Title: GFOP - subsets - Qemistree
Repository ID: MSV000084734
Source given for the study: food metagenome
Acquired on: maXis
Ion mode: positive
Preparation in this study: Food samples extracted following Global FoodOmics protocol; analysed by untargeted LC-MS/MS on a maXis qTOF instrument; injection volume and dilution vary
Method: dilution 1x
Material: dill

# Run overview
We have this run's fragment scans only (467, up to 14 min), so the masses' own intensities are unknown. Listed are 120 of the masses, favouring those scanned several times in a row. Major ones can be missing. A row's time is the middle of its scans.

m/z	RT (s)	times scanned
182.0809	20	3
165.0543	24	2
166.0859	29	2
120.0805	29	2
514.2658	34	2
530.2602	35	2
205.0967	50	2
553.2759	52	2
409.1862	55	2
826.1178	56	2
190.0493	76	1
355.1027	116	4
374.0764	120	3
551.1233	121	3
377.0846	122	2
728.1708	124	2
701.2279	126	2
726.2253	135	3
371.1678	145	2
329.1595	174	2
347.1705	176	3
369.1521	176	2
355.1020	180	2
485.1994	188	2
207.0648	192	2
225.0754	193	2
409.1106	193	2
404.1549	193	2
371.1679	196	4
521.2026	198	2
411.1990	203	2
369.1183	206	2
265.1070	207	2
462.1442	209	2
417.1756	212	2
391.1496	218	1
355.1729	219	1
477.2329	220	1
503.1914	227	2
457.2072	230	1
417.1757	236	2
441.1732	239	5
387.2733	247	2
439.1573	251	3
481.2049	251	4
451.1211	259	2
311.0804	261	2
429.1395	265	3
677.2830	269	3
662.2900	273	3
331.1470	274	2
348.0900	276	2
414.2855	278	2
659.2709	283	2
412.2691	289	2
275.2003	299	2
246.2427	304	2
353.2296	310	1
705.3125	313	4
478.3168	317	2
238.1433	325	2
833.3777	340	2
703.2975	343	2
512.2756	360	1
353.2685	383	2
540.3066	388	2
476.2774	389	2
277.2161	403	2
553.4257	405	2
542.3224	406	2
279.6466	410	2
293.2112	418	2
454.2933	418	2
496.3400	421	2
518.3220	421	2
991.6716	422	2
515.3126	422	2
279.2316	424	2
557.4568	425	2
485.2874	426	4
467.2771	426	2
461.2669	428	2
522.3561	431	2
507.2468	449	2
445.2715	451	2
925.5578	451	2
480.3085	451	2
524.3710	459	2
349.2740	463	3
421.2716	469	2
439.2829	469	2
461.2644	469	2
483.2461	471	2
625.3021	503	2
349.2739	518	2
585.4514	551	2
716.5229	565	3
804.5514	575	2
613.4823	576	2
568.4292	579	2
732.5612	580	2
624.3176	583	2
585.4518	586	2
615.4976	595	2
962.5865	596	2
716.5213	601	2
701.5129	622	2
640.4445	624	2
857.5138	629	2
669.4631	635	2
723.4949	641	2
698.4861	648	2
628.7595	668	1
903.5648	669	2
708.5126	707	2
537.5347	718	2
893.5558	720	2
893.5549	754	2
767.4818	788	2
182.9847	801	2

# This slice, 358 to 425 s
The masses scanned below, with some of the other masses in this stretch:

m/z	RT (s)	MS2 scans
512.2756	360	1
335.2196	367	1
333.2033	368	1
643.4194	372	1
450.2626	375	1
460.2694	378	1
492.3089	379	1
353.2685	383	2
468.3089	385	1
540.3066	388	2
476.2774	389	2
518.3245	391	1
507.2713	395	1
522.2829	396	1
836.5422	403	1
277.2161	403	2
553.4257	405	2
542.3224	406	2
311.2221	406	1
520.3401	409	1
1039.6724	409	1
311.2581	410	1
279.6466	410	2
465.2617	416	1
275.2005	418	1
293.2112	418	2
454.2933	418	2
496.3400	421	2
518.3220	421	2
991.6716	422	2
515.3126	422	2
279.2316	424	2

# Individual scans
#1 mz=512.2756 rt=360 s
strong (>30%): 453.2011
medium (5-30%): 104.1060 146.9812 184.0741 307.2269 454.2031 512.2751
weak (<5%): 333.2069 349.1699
Probably LPC 16:3, C24H44NO7P, as [M+Na]+. This ion alone may not settle the call. Estimated probability 0.81.
Peak formulas, by exact mass: 104.1060: C5H14NO+; 146.9812: C2H5NaO4P+; 307.2269: C19H31O3+; 333.2069: C20H29O4+; 453.2011: C21H35NaO7P+ (C3H9N lost); 512.2751: C24H44NNaO7P+ (precursor)

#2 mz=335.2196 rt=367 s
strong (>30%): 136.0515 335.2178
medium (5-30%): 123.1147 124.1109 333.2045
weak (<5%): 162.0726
Tentative composition C18H32NaO4+.

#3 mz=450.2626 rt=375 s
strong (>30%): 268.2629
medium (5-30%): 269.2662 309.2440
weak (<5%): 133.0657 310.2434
C21H41NO7P+; most likely C21H40NO7P as [M+H]+. No structure assigned. A better scan would help confirm this. Estimated probability 0.71.
Peak formulas, by exact mass: 268.2629: C17H34NO+ (C4H7O6P lost)

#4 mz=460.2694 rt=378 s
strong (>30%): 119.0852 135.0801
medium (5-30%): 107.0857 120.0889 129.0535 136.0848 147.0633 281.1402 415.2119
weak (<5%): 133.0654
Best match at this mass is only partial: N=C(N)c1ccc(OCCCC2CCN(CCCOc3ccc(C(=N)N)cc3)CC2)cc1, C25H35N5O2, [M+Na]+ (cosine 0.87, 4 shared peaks). Low-mass fragments fit 119.0852 C9H11+, 107.0857 C8H11+.

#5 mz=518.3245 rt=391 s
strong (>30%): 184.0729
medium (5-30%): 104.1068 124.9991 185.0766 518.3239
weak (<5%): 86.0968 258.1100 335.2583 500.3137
Level 3: LPC 18:3 | C26H48NO7P | [M+H]+.
Peak formulas, by exact mass: 104.1068: C5H14NO+; 124.9991: C2H6O4P+; 184.0729: C5H15NO4P+; 500.3137: C26H47NO6P+ (H2O lost); 518.3239: C26H49NO7P+ (precursor)

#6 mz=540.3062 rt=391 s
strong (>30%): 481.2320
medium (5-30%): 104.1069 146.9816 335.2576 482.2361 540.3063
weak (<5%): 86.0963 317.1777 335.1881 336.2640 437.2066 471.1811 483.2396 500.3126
Comes out with scan 5, and the two masses fit one molecule, C26H48NO7P, as [M+H]+ there and [M+Na]+ here. So this ion is probably C26H48NNaO7P+.
Peak formulas, by exact mass: 86.0963: C5H12N+; 104.1069: C5H14NO+; 146.9816: C2H5NaO4P+; 335.2576: C21H35O3+; 481.2320: C23H39NaO7P+ (C3H9N lost); 540.3063: C26H48NNaO7P+ (precursor)

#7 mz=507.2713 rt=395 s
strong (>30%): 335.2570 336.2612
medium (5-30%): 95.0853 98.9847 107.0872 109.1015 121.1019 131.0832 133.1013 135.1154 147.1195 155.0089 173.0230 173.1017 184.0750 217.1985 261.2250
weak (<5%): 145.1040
Tentatively the lipid LPG 18:3 (C24H43O9P, [M+H]+). A better scan would help confirm this. Estimated probability 0.54.
Peak formulas, by exact mass: 95.0853: C7H11+; 98.9847: H4O4P+; 109.1015: C8H13+; 121.1019: C9H13+; 133.1013: C10H13+; 335.2570: C21H35O3+ (C3H9O6P lost)

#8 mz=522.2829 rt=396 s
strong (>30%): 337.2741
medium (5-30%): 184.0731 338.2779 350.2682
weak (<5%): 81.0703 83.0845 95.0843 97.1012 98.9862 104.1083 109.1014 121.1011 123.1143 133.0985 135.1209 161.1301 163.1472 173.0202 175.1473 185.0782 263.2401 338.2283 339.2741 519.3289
Tentatively the lipid LPS 18:2 (C24H44NO9P, [M+H]+). Estimated probability 0.57.
Peak formulas, by exact mass: 184.0731: C5H15NO4P+; 337.2741: C21H37O3+ (C3H8NO6P lost); 350.2682: C21H36NO3+ (C3H9O6P lost)

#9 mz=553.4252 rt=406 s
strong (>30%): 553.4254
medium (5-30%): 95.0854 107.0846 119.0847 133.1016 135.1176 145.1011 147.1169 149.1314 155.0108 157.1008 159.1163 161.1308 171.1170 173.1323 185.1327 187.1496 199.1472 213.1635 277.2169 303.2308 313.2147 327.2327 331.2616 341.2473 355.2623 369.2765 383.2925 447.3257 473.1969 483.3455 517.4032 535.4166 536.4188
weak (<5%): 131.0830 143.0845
Tentative composition C36H57O4+. Estimated probability 0.69.
Peak formulas, by exact mass: 95.0854: C7H11+; 107.0846: C8H11+; 119.0847: C9H11+; 133.1016: C10H13+; 143.0845: C11H11+; 145.1011: C11H13+; 147.1169: C11H15+; 149.1314: C11H17+; 157.1008: C12H13+; 159.1163: C12H15+; 171.1170: C13H15+; 173.1323: C13H17+; 185.1327: C14H17+; 199.1472: C15H19+; 213.1635: C16H21+; 277.2169: C18H29O2+; 303.2308: C20H31O2+; 313.2147: C21H29O2+; 327.2327: C22H31O2+; 331.2616: C22H35O2+; 341.2473: C23H33O2+; 355.2623: C24H35O2+ (C12H22O2 lost); 369.2765: C25H37O2+ (C11H20O2 lost); 383.2925: C26H39O2+ (C10H18O2 lost); 483.3455: C31H47O4+ (C5H10 lost); 517.4032: C36H53O2+ (2 H2O lost); 535.4166: C36H55O3+ (H2O lost); 553.4254: C36H57O4+ (precursor)

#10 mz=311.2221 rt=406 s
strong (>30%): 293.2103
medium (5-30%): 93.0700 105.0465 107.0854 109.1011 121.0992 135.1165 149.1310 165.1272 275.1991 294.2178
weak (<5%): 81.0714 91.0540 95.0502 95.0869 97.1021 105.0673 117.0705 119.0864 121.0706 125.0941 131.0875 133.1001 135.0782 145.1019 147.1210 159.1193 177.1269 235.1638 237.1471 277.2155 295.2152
Composition C18H31O4+; not identified further. Estimated probability 0.97.
Peak formulas, by exact mass: 93.0700: C7H9+; 107.0854: C8H11+; 109.1011: C8H13+; 133.1001: C10H13+ (C8H18O4 lost); 135.1165: C10H15+ (C8H16O4 lost); 165.1272: C11H17O+ (C7H14O3 lost); 177.1269: C12H17O+ (C6H14O3 lost); 275.1991: C18H27O2+ (2 H2O lost); 293.2103: C18H29O3+ (H2O lost)

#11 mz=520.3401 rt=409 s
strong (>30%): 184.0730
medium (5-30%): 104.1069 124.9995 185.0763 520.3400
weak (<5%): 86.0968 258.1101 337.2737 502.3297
Lipid: LPC 18:2 (C26H50NO7P, [M+H]+). The chain is known only by its carbons and double bonds.
Peak formulas, by exact mass: 104.1069: C5H14NO+; 124.9995: C2H6O4P+; 184.0730: C5H15NO4P+; 502.3297: C26H49NO6P+ (H2O lost); 520.3400: C26H51NO7P+ (precursor)

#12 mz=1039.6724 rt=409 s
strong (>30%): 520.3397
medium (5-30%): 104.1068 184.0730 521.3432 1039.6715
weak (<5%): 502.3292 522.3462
Elutes with scan 11, and the two masses fit one molecule, C26H50NO7P, as [M+H]+ there and [2M+H]+ here. The ion is then C52H101N2O14P2+.

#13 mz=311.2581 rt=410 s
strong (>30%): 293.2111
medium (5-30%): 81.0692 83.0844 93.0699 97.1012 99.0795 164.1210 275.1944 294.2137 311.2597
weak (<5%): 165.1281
Tentative composition C19H35O3+. This spectrum alone may not be enough to confirm it. Much of the strong signal is not assigned to this ion.

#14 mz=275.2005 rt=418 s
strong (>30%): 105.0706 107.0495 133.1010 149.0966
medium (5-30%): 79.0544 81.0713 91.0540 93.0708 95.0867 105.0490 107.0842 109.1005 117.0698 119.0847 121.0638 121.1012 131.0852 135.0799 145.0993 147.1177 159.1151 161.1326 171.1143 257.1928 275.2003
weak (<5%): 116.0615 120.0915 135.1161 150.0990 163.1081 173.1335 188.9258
Composition C18H27O2+; not identified further. Estimated probability 1.00. Class: Fatty Acyls.
Peak formulas, by exact mass: 79.0544: C6H7+ (C12H20O2 lost); 91.0540: C7H7+ (C11H20O2 lost); 105.0706: C8H9+ (C10H18O2 lost); 107.0495: C7H7O+ (C11H20O lost); 109.1005: C8H13+ (C10H14O2 lost); 117.0698: C9H9+ (C9H18O2 lost); 119.0847: C9H11+ (C9H16O2 lost); 121.0638: C8H9O+ (C10H18O lost); 121.1012: C9H13+ (C9H14O2 lost); 131.0852: C10H11+ (C8H16O2 lost); 133.1010: C10H13+ (C8H14O2 lost); 135.0799: C9H11O+ (C9H16O lost); 135.1161: C10H15+ (C8H12O2 lost); 149.0966: C10H13O+ (C8H14O lost); 161.1326: C12H17+ (C6H10O2 lost); 275.2003: C18H27O2+ (precursor)

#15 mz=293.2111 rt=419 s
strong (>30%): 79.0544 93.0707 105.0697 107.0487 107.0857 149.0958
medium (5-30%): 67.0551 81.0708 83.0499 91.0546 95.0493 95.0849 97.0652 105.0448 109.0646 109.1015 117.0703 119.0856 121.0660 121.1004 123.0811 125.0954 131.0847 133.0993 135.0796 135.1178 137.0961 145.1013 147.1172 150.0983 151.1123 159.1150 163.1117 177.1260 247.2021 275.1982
C18H29O3+; most likely C18H28O3 as [M+H]+. No structure assigned. Estimated probability 0.75.
Peak formulas, by exact mass: 79.0544: C6H7+; 83.0499: C5H7O+; 91.0546: C7H7+; 93.0707: C7H9+; 95.0493: C6H7O+ (C12H22O2 lost); 95.0849: C7H11+ (C11H18O3 lost); 97.0652: C6H9O+ (C12H20O2 lost); 105.0697: C8H9+ (C10H20O3 lost); 107.0487: C7H7O+ (C11H22O2 lost); 107.0857: C8H11+ (C10H18O3 lost); 109.0646: C7H9O+ (C11H20O2 lost); 109.1015: C8H13+ (C10H16O3 lost); 117.0703: C9H9+ (C9H20O3 lost); 119.0856: C9H11+ (C9H18O3 lost); 121.1004: C9H13+ (C9H16O3 lost); 123.0811: C8H11O+ (C10H18O2 lost); 125.0954: C8H13O+ (C10H16O2 lost); 131.0847: C10H11+ (C8H18O3 lost); 135.0796: C9H11O+ (C9H18O2 lost); 137.0961: C9H13O+ (C9H16O2 lost); 145.1013: C11H13+ (C7H16O3 lost); 147.1172: C11H15+ (C7H14O3 lost); 149.0958: C10H13O+ (C8H16O2 lost); 151.1123: C10H15O+ (C8H14O2 lost); 163.1117: C11H15O+ (C7H14O2 lost)

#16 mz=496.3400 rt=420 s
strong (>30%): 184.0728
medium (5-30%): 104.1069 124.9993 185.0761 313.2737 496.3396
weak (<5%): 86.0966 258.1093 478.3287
Fragments are those of a lysophosphatidylcholine. Mass fits LPC 16:0, C24H50NO7P, as [M+H]+. Branching and the place of the chain on the backbone are not determined.
Peak formulas, by exact mass: 104.1069: C5H14NO+; 124.9993: C2H6O4P+; 184.0728: C5H15NO4P+; 313.2737: C19H37O3+ (C5H14NO4P lost); 478.3287: C24H49NO6P+ (H2O lost); 496.3396: C24H51NO7P+ (precursor)

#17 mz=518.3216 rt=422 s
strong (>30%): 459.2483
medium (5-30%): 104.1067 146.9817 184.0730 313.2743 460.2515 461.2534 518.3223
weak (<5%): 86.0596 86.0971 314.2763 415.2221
Appears at about the same time as scan 16, and the two masses fit one molecule, C24H50NO7P, as [M+H]+ there and [M+Na]+ here. Tentative: LPC 16:0 (C24H50NO7P, [M+Na]+).
Peak formulas, by exact mass: 86.0971: C5H12N+; 104.1067: C5H14NO+; 146.9817: C2H5NaO4P+; 313.2743: C19H37O3+; 415.2221: C19H37NaO6P+ (C5H13NO lost); 459.2483: C21H41NaO7P+ (C3H9N lost); 518.3223: C24H50NNaO7P+ (precursor)

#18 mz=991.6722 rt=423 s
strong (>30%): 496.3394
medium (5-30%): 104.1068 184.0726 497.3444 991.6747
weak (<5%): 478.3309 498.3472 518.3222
Elutes with scan 16, and the two masses fit one molecule, C24H50NO7P, as [M+H]+ there and [2M+H]+ here. So this ion is probably C48H101N2O14P2+.
Peak formulas, by exact mass: 104.1068: C5H14NO+; 184.0726: C5H15NO4P+; 991.6747: C48H101N2O14P2+ (precursor)

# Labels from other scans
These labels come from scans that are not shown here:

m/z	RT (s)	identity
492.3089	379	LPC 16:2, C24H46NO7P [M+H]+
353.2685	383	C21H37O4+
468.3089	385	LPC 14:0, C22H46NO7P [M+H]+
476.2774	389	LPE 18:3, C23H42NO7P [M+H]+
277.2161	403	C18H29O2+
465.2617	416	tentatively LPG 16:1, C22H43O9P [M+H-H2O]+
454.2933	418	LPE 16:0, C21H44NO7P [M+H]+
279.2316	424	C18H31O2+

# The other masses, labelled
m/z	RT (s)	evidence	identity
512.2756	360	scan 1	likely LPC 16:3, C24H44NO7P [M+Na]+
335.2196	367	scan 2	tentatively C18H32NaO4+
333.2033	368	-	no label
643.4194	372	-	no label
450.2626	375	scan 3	probably C21H40NO7P [M+H]+
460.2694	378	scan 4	no label
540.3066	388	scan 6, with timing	probably [M+Na]+ of the molecule that gives 518.3245 (LPC 18:3)
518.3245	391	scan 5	LPC 18:3, C26H48NO7P [M+H]+
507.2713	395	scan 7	tentatively LPG 18:3, C24H43O9P [M+H]+
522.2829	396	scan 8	tentatively LPS 18:2, C24H44NO9P [M+H]+
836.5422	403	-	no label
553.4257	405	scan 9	tentatively C36H57O4+
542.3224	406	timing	probably [M+Na]+ of the molecule that gives 520.3401 (LPC 18:2)
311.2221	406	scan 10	C18H31O4+
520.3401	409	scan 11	LPC 18:2, C26H50NO7P [M+H]+
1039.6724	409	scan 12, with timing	probably [2M+H]+ of the molecule that gives 520.3401 (LPC 18:2)
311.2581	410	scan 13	tentatively C19H35O3+ (the spectrum may be mixed)
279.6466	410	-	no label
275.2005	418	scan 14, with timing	probably [M+H-H2O]+ of the molecule that gives 293.2112 (C18H28O3)
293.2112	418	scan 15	probably C18H28O3 [M+H]+
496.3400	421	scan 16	LPC 16:0, C24H50NO7P [M+H]+
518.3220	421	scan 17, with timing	probably [M+Na]+ of the molecule that gives 496.3400 (LPC 16:0)
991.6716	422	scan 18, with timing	probably [2M+H]+ of the molecule that gives 496.3400 (LPC 16:0)
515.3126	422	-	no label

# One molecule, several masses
- At 391 s, 2 masses probably come from one molecule, LPC 18:3 (C26H48NO7P): 518.3245 [M+H]+ and 540.3066 [M+Na]+.
- At 409 s, 3 masses probably come from one molecule, LPC 18:2 (C26H50NO7P): 520.3401 [M+H]+, 542.3224 [M+Na]+ and 1039.6724 [2M+H]+.
- At 418 s, 2 masses probably come from one molecule, C18H28O3: 293.2112 [M+H]+ and 275.2005 [M+H-H2O]+.
- At 421 s, 3 masses probably come from one molecule, LPC 16:0 (C24H50NO7P): 496.3400 [M+H]+, 518.3220 [M+Na]+ and 991.6716 [2M+H]+.